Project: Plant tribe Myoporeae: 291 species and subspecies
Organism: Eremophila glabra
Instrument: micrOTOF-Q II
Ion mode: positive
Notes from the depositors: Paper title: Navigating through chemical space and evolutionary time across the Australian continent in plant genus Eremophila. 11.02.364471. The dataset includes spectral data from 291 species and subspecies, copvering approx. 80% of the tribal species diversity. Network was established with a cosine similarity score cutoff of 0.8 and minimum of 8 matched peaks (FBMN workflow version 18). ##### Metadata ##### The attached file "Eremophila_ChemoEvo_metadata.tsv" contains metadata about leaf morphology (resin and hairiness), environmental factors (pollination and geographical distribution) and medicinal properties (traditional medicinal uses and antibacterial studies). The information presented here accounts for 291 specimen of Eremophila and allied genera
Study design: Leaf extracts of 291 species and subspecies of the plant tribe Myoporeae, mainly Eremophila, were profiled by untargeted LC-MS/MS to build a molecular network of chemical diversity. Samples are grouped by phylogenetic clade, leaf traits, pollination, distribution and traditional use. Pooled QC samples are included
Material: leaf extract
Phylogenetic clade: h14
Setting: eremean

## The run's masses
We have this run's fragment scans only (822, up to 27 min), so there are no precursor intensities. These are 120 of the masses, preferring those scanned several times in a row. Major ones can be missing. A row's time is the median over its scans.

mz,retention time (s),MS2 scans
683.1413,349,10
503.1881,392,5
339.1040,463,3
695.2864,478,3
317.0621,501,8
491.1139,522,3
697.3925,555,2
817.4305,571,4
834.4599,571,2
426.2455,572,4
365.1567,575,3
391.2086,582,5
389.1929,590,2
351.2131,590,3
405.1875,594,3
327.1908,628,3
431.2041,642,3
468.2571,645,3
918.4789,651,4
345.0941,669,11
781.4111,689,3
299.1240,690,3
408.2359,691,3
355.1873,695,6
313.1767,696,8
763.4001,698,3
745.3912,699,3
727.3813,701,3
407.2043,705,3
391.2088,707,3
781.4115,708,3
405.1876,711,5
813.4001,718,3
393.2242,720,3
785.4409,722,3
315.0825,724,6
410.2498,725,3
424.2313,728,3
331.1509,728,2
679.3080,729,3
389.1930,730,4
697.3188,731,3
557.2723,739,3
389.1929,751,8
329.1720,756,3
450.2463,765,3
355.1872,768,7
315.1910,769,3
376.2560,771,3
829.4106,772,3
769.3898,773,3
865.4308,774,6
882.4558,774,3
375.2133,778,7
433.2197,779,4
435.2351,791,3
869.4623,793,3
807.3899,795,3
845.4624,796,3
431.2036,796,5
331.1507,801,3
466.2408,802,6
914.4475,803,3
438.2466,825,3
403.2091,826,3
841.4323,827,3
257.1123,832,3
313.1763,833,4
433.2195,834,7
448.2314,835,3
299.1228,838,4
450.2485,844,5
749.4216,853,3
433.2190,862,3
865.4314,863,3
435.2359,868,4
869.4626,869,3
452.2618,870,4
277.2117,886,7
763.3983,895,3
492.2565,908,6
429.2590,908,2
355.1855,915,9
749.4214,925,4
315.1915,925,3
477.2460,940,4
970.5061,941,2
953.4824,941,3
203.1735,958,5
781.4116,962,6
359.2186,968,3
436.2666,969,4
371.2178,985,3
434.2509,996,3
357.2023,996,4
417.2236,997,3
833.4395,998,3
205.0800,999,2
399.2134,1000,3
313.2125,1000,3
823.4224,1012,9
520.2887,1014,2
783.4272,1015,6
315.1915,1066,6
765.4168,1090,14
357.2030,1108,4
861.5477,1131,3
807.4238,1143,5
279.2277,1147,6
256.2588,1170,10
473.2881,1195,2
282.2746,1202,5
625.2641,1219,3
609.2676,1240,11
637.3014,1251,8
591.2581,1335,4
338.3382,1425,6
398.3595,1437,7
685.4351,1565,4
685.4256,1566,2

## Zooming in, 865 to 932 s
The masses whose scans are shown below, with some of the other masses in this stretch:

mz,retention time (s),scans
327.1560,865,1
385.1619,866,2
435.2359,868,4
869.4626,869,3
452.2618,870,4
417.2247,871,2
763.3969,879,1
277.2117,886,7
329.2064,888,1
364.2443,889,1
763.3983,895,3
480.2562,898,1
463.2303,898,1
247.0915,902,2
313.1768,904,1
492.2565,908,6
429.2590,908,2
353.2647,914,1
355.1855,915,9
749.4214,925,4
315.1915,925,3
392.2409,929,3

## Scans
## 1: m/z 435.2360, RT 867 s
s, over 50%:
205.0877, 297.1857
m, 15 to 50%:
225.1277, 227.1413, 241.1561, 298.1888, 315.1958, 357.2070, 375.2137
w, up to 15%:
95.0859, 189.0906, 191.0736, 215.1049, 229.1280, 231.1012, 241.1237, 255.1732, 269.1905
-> Ion C24H35O7+, likely [M+H]+ of C24H34O7; structure open. Estimated probability 0.93. Class: Prenol lipids.
Assigned peaks: 375.2137 C22H31O5+ | 357.2070 C22H29O4+ | 315.1958 C20H27O3+ | 297.1857 C20H25O2+ | 269.1905 C19H25O+ | 255.1732 C18H23O+ | 241.1561 C17H21O+ | 241.1237 C16H17O2+ | 231.1012 C14H15O3+ | 227.1413 C16H19O+ | 225.1277 C16H17O+ | 215.1049 C14H15O2+ | 205.0877 C12H13O3+ | 189.0906 C12H13O2+ | 95.0859 C7H11+

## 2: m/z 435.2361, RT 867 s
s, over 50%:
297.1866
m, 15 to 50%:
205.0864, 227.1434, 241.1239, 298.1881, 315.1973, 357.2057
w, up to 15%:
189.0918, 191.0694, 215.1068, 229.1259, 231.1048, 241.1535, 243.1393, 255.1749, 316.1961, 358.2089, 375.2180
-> Ion C24H35O7+, likely [M+H]+ of C24H34O7; structure open. Estimated probability 0.94. Class: Prenol lipids.
Assigned peaks: 375.2180 C22H31O5+ | 357.2057 C22H29O4+ | 315.1973 C20H27O3+ | 297.1866 C20H25O2+ | 255.1749 C18H23O+ | 243.1393 C16H19O2+ | 241.1239 C16H17O2+ | 227.1434 C16H19O+ | 215.1068 C14H15O2+ | 205.0864 C12H13O3+ | 191.0694 C11H11O3+ | 189.0918 C12H13O2+

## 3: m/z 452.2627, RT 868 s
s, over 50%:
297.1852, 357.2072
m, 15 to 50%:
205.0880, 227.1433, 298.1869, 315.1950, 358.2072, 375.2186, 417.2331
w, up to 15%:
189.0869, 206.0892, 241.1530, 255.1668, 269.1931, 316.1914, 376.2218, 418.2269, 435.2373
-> Appears at about the same time as scan 1, and together they fit one molecule, C24H34O7, as [M+H]+ there and [M+NH4]+ here. The ion is then C24H38NO7+.
Assigned peaks: 435.2373 C24H35O7+ | 418.2269 C23H32NO6+ | 375.2186 C22H31O5+ | 357.2072 C22H29O4+ | 316.1914 C19H26NO3+ | 315.1950 C20H27O3+ | 227.1433 C16H19O+

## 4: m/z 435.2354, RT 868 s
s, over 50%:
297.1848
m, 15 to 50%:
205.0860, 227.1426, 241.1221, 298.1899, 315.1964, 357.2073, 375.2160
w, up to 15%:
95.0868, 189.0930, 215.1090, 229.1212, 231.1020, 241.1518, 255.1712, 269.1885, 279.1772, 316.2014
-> Ion C24H35O7+, likely [M+H]+ of C24H34O7; structure open. Estimated probability 0.95. Class: Prenol lipids.
Assigned peaks: 375.2160 C22H31O5+ | 357.2073 C22H29O4+ | 315.1964 C20H27O3+ | 297.1848 C20H25O2+ | 279.1772 C13H27O6+ | 269.1885 C19H25O+ | 255.1712 C18H23O+ | 241.1221 C16H17O2+ | 231.1020 C14H15O3+ | 229.1212 C15H17O2+ | 227.1426 C16H19O+ | 215.1090 C14H15O2+ | 205.0860 C12H13O3+ | 189.0930 C12H13O2+ | 95.0868 C7H11+

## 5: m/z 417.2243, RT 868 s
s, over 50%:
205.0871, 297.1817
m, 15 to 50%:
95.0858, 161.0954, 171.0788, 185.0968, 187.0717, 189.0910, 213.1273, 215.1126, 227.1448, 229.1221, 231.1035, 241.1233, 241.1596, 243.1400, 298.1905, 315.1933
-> Appears at about the same time as scan 1, and together they fit one molecule, C24H34O7, as [M+H]+ there and [M+H-H2O]+ here. That would make the ion C24H33O6+.
Assigned peaks: 315.1933 C20H27O3+ | 297.1817 C20H25O2+ | 243.1400 C16H19O2+ | 241.1596 C17H21O+ | 241.1233 C16H17O2+ | 231.1035 C14H15O3+ | 229.1221 C15H17O2+ | 227.1448 C16H19O+ | 213.1273 C15H17O+ | 205.0871 C12H13O3+ | 189.0910 C12H13O2+ | 185.0968 C13H13O+ | 171.0788 C12H11O+ | 161.0954 C11H13O+ | 95.0858 C7H11+

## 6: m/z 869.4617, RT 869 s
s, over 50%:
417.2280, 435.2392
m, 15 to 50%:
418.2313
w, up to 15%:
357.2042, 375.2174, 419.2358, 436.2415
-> Appears at about the same time as scan 1, and together they fit one molecule, C24H34O7, as [M+H]+ there and [2M+H]+ here. So this ion is probably C48H69O14+.
Assigned peaks: 435.2392 C24H35O7+ | 375.2174 C22H31O5+ | 357.2042 C22H29O4+

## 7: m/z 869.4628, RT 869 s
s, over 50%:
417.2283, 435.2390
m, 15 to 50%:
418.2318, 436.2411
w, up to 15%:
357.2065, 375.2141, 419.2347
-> Comes out with scan 1, and together they fit one molecule, C24H34O7, as [M+H]+ there and [2M+H]+ here. So this ion is probably C48H69O14+.
Assigned peaks: 435.2390 C24H35O7+ | 357.2065 C22H29O4+

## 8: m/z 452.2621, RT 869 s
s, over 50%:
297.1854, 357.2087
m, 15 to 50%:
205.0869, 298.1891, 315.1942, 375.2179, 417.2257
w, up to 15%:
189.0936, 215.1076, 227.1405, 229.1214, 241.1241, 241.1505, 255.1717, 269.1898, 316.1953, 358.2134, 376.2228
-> Comes out with scan 1, and together they fit one molecule, C24H34O7, as [M+H]+ there and [M+NH4]+ here. So this ion is probably C24H38NO7+.
Assigned peaks: 417.2257 C24H33O6+ | 375.2179 C22H31O5+ | 357.2087 C22H29O4+ | 315.1942 C20H27O3+ | 269.1898 C19H25O+ | 255.1717 C18H23O+ | 241.1241 C16H17O2+ | 229.1214 C15H17O2+ | 227.1405 C16H19O+ | 215.1076 C14H15O2+ | 205.0869 C12H13O3+

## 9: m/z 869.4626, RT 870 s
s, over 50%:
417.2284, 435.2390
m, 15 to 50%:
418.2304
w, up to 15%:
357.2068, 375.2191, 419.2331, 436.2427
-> Comes out with scan 1, and together they fit one molecule, C24H34O7, as [M+H]+ there and [2M+H]+ here. The ion is then C48H69O14+.
Assigned peaks: 435.2390 C24H35O7+ | 375.2191 C22H31O5+ | 357.2068 C22H29O4+

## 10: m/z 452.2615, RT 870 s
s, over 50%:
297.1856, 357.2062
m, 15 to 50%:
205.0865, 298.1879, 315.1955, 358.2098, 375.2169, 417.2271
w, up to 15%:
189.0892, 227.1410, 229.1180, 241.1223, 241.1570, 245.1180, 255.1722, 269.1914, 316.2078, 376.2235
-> Comes out with scan 1, and the two masses fit one molecule, C24H34O7, as [M+H]+ there and [M+NH4]+ here. That would make the ion C24H38NO7+.
Assigned peaks: 417.2271 C24H33O6+ | 375.2169 C22H31O5+ | 357.2062 C22H29O4+ | 315.1955 C20H27O3+ | 269.1914 C19H25O+ | 255.1722 C18H23O+ | 245.1180 C15H17O3+ | 241.1570 C17H21O+ | 241.1223 C16H17O2+ | 227.1410 C16H19O+ | 205.0865 C12H13O3+ | 189.0892 C12H13O2+

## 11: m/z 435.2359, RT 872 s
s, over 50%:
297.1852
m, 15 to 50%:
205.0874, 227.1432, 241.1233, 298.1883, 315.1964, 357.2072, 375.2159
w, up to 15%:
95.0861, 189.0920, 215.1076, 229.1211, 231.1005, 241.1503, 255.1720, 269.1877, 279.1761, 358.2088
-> Ion C24H35O7+, likely [M+H]+ of C24H34O7; structure open. Estimated probability 0.95. Class: Prenol lipids.
Assigned peaks: 375.2159 C22H31O5+ | 357.2072 C22H29O4+ | 315.1964 C20H27O3+ | 297.1852 C20H25O2+ | 269.1877 C19H25O+ | 255.1720 C18H23O+ | 241.1233 C16H17O2+ | 231.1005 C14H15O3+ | 229.1211 C15H17O2+ | 227.1432 C16H19O+ | 215.1076 C14H15O2+ | 205.0874 C12H13O3+ | 189.0920 C12H13O2+ | 95.0861 C7H11+

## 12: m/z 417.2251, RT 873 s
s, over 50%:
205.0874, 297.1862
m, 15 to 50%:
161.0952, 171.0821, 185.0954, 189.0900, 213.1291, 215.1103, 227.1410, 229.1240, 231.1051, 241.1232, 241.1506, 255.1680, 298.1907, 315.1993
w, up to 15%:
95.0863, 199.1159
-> Elutes with scan 1, and together they fit one molecule, C24H34O7, as [M+H]+ there and [M+H-H2O]+ here. So this ion is probably C24H33O6+.
Assigned peaks: 297.1862 C20H25O2+ | 241.1232 C16H17O2+ | 229.1240 C15H17O2+ | 227.1410 C16H19O+ | 213.1291 C15H17O+ | 205.0874 C12H13O3+ | 189.0900 C12H13O2+ | 185.0954 C13H13O+ | 171.0821 C12H11O+ | 161.0952 C11H13O+ | 95.0863 C7H11+

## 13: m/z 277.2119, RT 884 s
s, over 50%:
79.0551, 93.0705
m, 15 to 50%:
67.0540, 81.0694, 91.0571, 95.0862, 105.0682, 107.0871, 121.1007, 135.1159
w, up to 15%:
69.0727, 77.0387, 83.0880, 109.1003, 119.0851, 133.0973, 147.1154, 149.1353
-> Tentative composition C16H30NaO2+. A better scan would help confirm this. Estimated probability 0.62.
Assigned peaks: 121.1007 C9H13+ | 119.0851 C9H11+ | 107.0871 C8H11+ | 95.0862 C7H11+ | 93.0705 C7H9+ | 81.0694 C6H9+ | 79.0551 C6H7+ | 77.0387 C6H5+ | 67.0540 C5H7+

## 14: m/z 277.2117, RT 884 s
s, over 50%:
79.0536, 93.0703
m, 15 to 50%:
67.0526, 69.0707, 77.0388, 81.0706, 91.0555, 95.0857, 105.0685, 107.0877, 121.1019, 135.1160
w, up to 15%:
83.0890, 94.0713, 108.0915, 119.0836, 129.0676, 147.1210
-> Tentative composition C16H30NaO2+. A better scan would help confirm this. Estimated probability 0.64.
Assigned peaks: 121.1019 C9H13+ | 95.0857 C7H11+ | 93.0703 C7H9+ | 91.0555 C7H7+ | 81.0706 C6H9+ | 77.0388 C6H5+ | 69.0707 C5H9+

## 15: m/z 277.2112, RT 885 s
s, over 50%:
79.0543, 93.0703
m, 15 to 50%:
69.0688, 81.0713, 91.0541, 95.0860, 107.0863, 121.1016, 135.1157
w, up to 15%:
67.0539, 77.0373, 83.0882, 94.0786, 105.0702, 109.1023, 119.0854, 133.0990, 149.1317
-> Tentative composition C16H30NaO2+. A better scan would help confirm this. Estimated probability 0.67.
Assigned peaks: 121.1016 C9H13+ | 119.0854 C9H11+ | 109.1023 C8H13+ | 107.0863 C8H11+ | 105.0702 C8H9+ | 95.0860 C7H11+ | 93.0703 C7H9+ | 91.0541 C7H7+ | 81.0713 C6H9+ | 79.0543 C6H7+ | 69.0688 C5H9+ | 67.0539 C5H7+

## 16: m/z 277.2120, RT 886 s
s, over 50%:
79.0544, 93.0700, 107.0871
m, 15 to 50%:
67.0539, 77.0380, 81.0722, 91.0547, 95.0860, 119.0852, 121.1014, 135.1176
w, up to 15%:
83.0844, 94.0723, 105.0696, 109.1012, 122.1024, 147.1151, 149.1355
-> Tentative composition C16H30NaO2+. A better scan would help confirm this. Estimated probability 0.67.
Assigned peaks: 135.1176 C10H15+ | 121.1014 C9H13+ | 119.0852 C9H11+ | 109.1012 C8H13+ | 107.0871 C8H11+ | 105.0696 C8H9+ | 95.0860 C7H11+ | 93.0700 C7H9+ | 91.0547 C7H7+ | 83.0844 C6H11+ | 79.0544 C6H7+ | 77.0380 C6H5+ | 67.0539 C5H7+

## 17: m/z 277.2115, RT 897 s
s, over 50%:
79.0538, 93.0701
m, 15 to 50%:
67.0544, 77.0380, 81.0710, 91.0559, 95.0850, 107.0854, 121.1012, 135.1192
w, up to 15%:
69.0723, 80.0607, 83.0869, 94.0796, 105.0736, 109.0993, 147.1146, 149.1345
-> Tentative composition C16H30NaO2+. A better scan would help confirm this. Estimated probability 0.62.
Assigned peaks: 121.1012 C9H13+ | 107.0854 C8H11+ | 95.0850 C7H11+ | 93.0701 C7H9+ | 91.0559 C7H7+ | 83.0869 C6H11+ | 81.0710 C6H9+ | 79.0538 C6H7+ | 67.0544 C5H7+

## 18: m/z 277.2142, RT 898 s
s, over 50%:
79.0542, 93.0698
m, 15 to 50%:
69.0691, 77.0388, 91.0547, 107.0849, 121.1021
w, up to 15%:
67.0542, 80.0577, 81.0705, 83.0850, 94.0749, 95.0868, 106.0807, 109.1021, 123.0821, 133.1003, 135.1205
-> Ion formula C18H29O2+; adduct and structure open. Estimated probability 1.00. Class: Fatty Acyls.
Assigned peaks: 133.1003 C10H13+ | 123.0821 C8H11O+ | 121.1021 C9H13+ | 109.1021 C8H13+ | 107.0849 C8H11+ | 95.0868 C7H11+ | 93.0698 C7H9+ | 91.0547 C7H7+ | 83.0850 C6H11+ | 81.0705 C6H9+ | 79.0542 C6H7+ | 77.0388 C6H5+ | 69.0691 C5H9+ | 67.0542 C5H7+

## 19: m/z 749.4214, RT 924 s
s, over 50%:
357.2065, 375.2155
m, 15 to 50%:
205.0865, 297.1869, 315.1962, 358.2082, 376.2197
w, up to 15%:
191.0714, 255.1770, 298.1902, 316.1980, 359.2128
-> Ion formula C44H61O10+; adduct and structure open. Estimated probability 0.94. Class: Prenol lipids.
Assigned peaks: 375.2155 C22H31O5+ | 357.2065 C22H29O4+ | 315.1962 C20H27O3+ | 297.1869 C20H25O2+ | 205.0865 C12H13O3+ | 191.0714 C11H11O3+

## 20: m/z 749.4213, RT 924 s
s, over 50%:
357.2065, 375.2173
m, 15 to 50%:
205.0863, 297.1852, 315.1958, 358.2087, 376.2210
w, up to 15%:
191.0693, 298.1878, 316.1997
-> Ion formula C44H61O10+; adduct and structure open. Estimated probability 0.94. Class: Prenol lipids.
Assigned peaks: 375.2173 C22H31O5+ | 357.2065 C22H29O4+ | 315.1958 C20H27O3+ | 297.1852 C20H25O2+ | 205.0863 C12H13O3+

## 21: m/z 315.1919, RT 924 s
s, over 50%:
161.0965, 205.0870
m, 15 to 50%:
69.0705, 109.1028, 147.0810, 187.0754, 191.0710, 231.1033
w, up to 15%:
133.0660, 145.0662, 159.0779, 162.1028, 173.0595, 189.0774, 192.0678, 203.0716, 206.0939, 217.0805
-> Ion formula C20H27O3+; adduct and structure open. Estimated probability 0.97. Class: Prenol lipids.
Assigned peaks: 231.1033 C14H15O3+ | 205.0870 C12H13O3+ | 203.0716 C12H11O3+ | 191.0710 C11H11O3+ | 187.0754 C12H11O2+ | 173.0595 C11H9O2+ | 161.0965 C11H13O+ | 147.0810 C10H11O+ | 145.0662 C10H9O+ | 133.0660 C9H9O+ | 109.1028 C8H13+ | 69.0705 C5H9+

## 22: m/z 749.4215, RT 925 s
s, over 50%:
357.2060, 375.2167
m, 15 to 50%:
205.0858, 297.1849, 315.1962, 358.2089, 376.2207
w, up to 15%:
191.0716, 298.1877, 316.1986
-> Ion formula C44H61O10+; adduct and structure open. Estimated probability 0.94. Class: Prenol lipids.
Assigned peaks: 375.2167 C22H31O5+ | 357.2060 C22H29O4+ | 315.1962 C20H27O3+ | 297.1849 C20H25O2+ | 205.0858 C12H13O3+

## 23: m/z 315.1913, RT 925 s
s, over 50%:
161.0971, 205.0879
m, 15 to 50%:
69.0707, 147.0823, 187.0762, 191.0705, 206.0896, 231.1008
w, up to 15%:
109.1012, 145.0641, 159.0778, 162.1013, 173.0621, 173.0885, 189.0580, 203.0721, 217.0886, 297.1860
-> Ion formula C20H27O3+; adduct and structure open. Estimated probability 0.97. Class: Prenol lipids.
Assigned peaks: 297.1860 C20H25O2+ | 231.1008 C14H15O3+ | 205.0879 C12H13O3+ | 203.0721 C12H11O3+ | 191.0705 C11H11O3+ | 187.0762 C12H11O2+ | 161.0971 C11H13O+ | 145.0641 C10H9O+ | 109.1012 C8H13+ | 69.0707 C5H9+

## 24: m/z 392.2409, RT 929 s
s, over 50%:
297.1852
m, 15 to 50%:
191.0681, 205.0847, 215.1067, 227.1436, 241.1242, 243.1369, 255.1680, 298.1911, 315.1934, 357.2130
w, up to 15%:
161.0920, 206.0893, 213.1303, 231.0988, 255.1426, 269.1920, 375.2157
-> Tentative composition C22H34NO5+. Estimated probability 0.84.
Assigned peaks: 375.2157 C22H31O5+ | 315.1934 C20H27O3+ | 297.1852 C20H25O2+ | 269.1920 C19H25O+ | 243.1369 C16H19O2+ | 231.0988 C14H15O3+ | 227.1436 C16H19O+ | 215.1067 C14H15O2+ | 205.0847 C12H13O3+ | 191.0681 C11H11O3+

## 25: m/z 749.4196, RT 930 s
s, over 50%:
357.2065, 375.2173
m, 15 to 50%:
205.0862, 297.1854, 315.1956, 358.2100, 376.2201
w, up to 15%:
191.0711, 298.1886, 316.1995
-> Ion formula C44H61O10+; adduct and structure open. Estimated probability 0.94. Class: Prenol lipids.
Assigned peaks: 375.2173 C22H31O5+ | 357.2065 C22H29O4+ | 315.1956 C20H27O3+ | 297.1854 C20H25O2+ | 205.0862 C12H13O3+

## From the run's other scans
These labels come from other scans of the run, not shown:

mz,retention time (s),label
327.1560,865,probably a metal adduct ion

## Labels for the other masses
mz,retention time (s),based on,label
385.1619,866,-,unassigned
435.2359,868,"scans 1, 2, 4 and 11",probably C24H34O7 [M+H]+
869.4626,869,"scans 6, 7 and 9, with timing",probably [2M+H]+ of the molecule that gives 435.2359 (C24H34O7)
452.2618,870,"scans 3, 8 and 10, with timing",probably [M+NH4]+ of the molecule that gives 435.2359 (C24H34O7)
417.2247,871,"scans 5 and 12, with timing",probably [M+H-H2O]+ of the molecule that gives 435.2359 (C24H34O7)
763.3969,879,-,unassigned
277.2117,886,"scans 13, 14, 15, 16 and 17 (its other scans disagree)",tentatively C16H30NaO2+
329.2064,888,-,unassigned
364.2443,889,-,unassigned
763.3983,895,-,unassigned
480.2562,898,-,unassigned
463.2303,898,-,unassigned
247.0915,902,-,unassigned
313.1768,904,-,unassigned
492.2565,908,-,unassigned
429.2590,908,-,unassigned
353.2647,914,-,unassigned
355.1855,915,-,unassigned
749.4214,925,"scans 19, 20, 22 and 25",C44H61O10+
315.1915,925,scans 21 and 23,C20H27O3+
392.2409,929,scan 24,tentatively C22H34NO5+

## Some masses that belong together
- At 868 s, 4 masses probably come from one molecule, C24H34O7: 435.2359 [M+H]+, 452.2618 [M+NH4]+, 417.2247 [M+H-H2O]+ and 869.4626 [2M+H]+.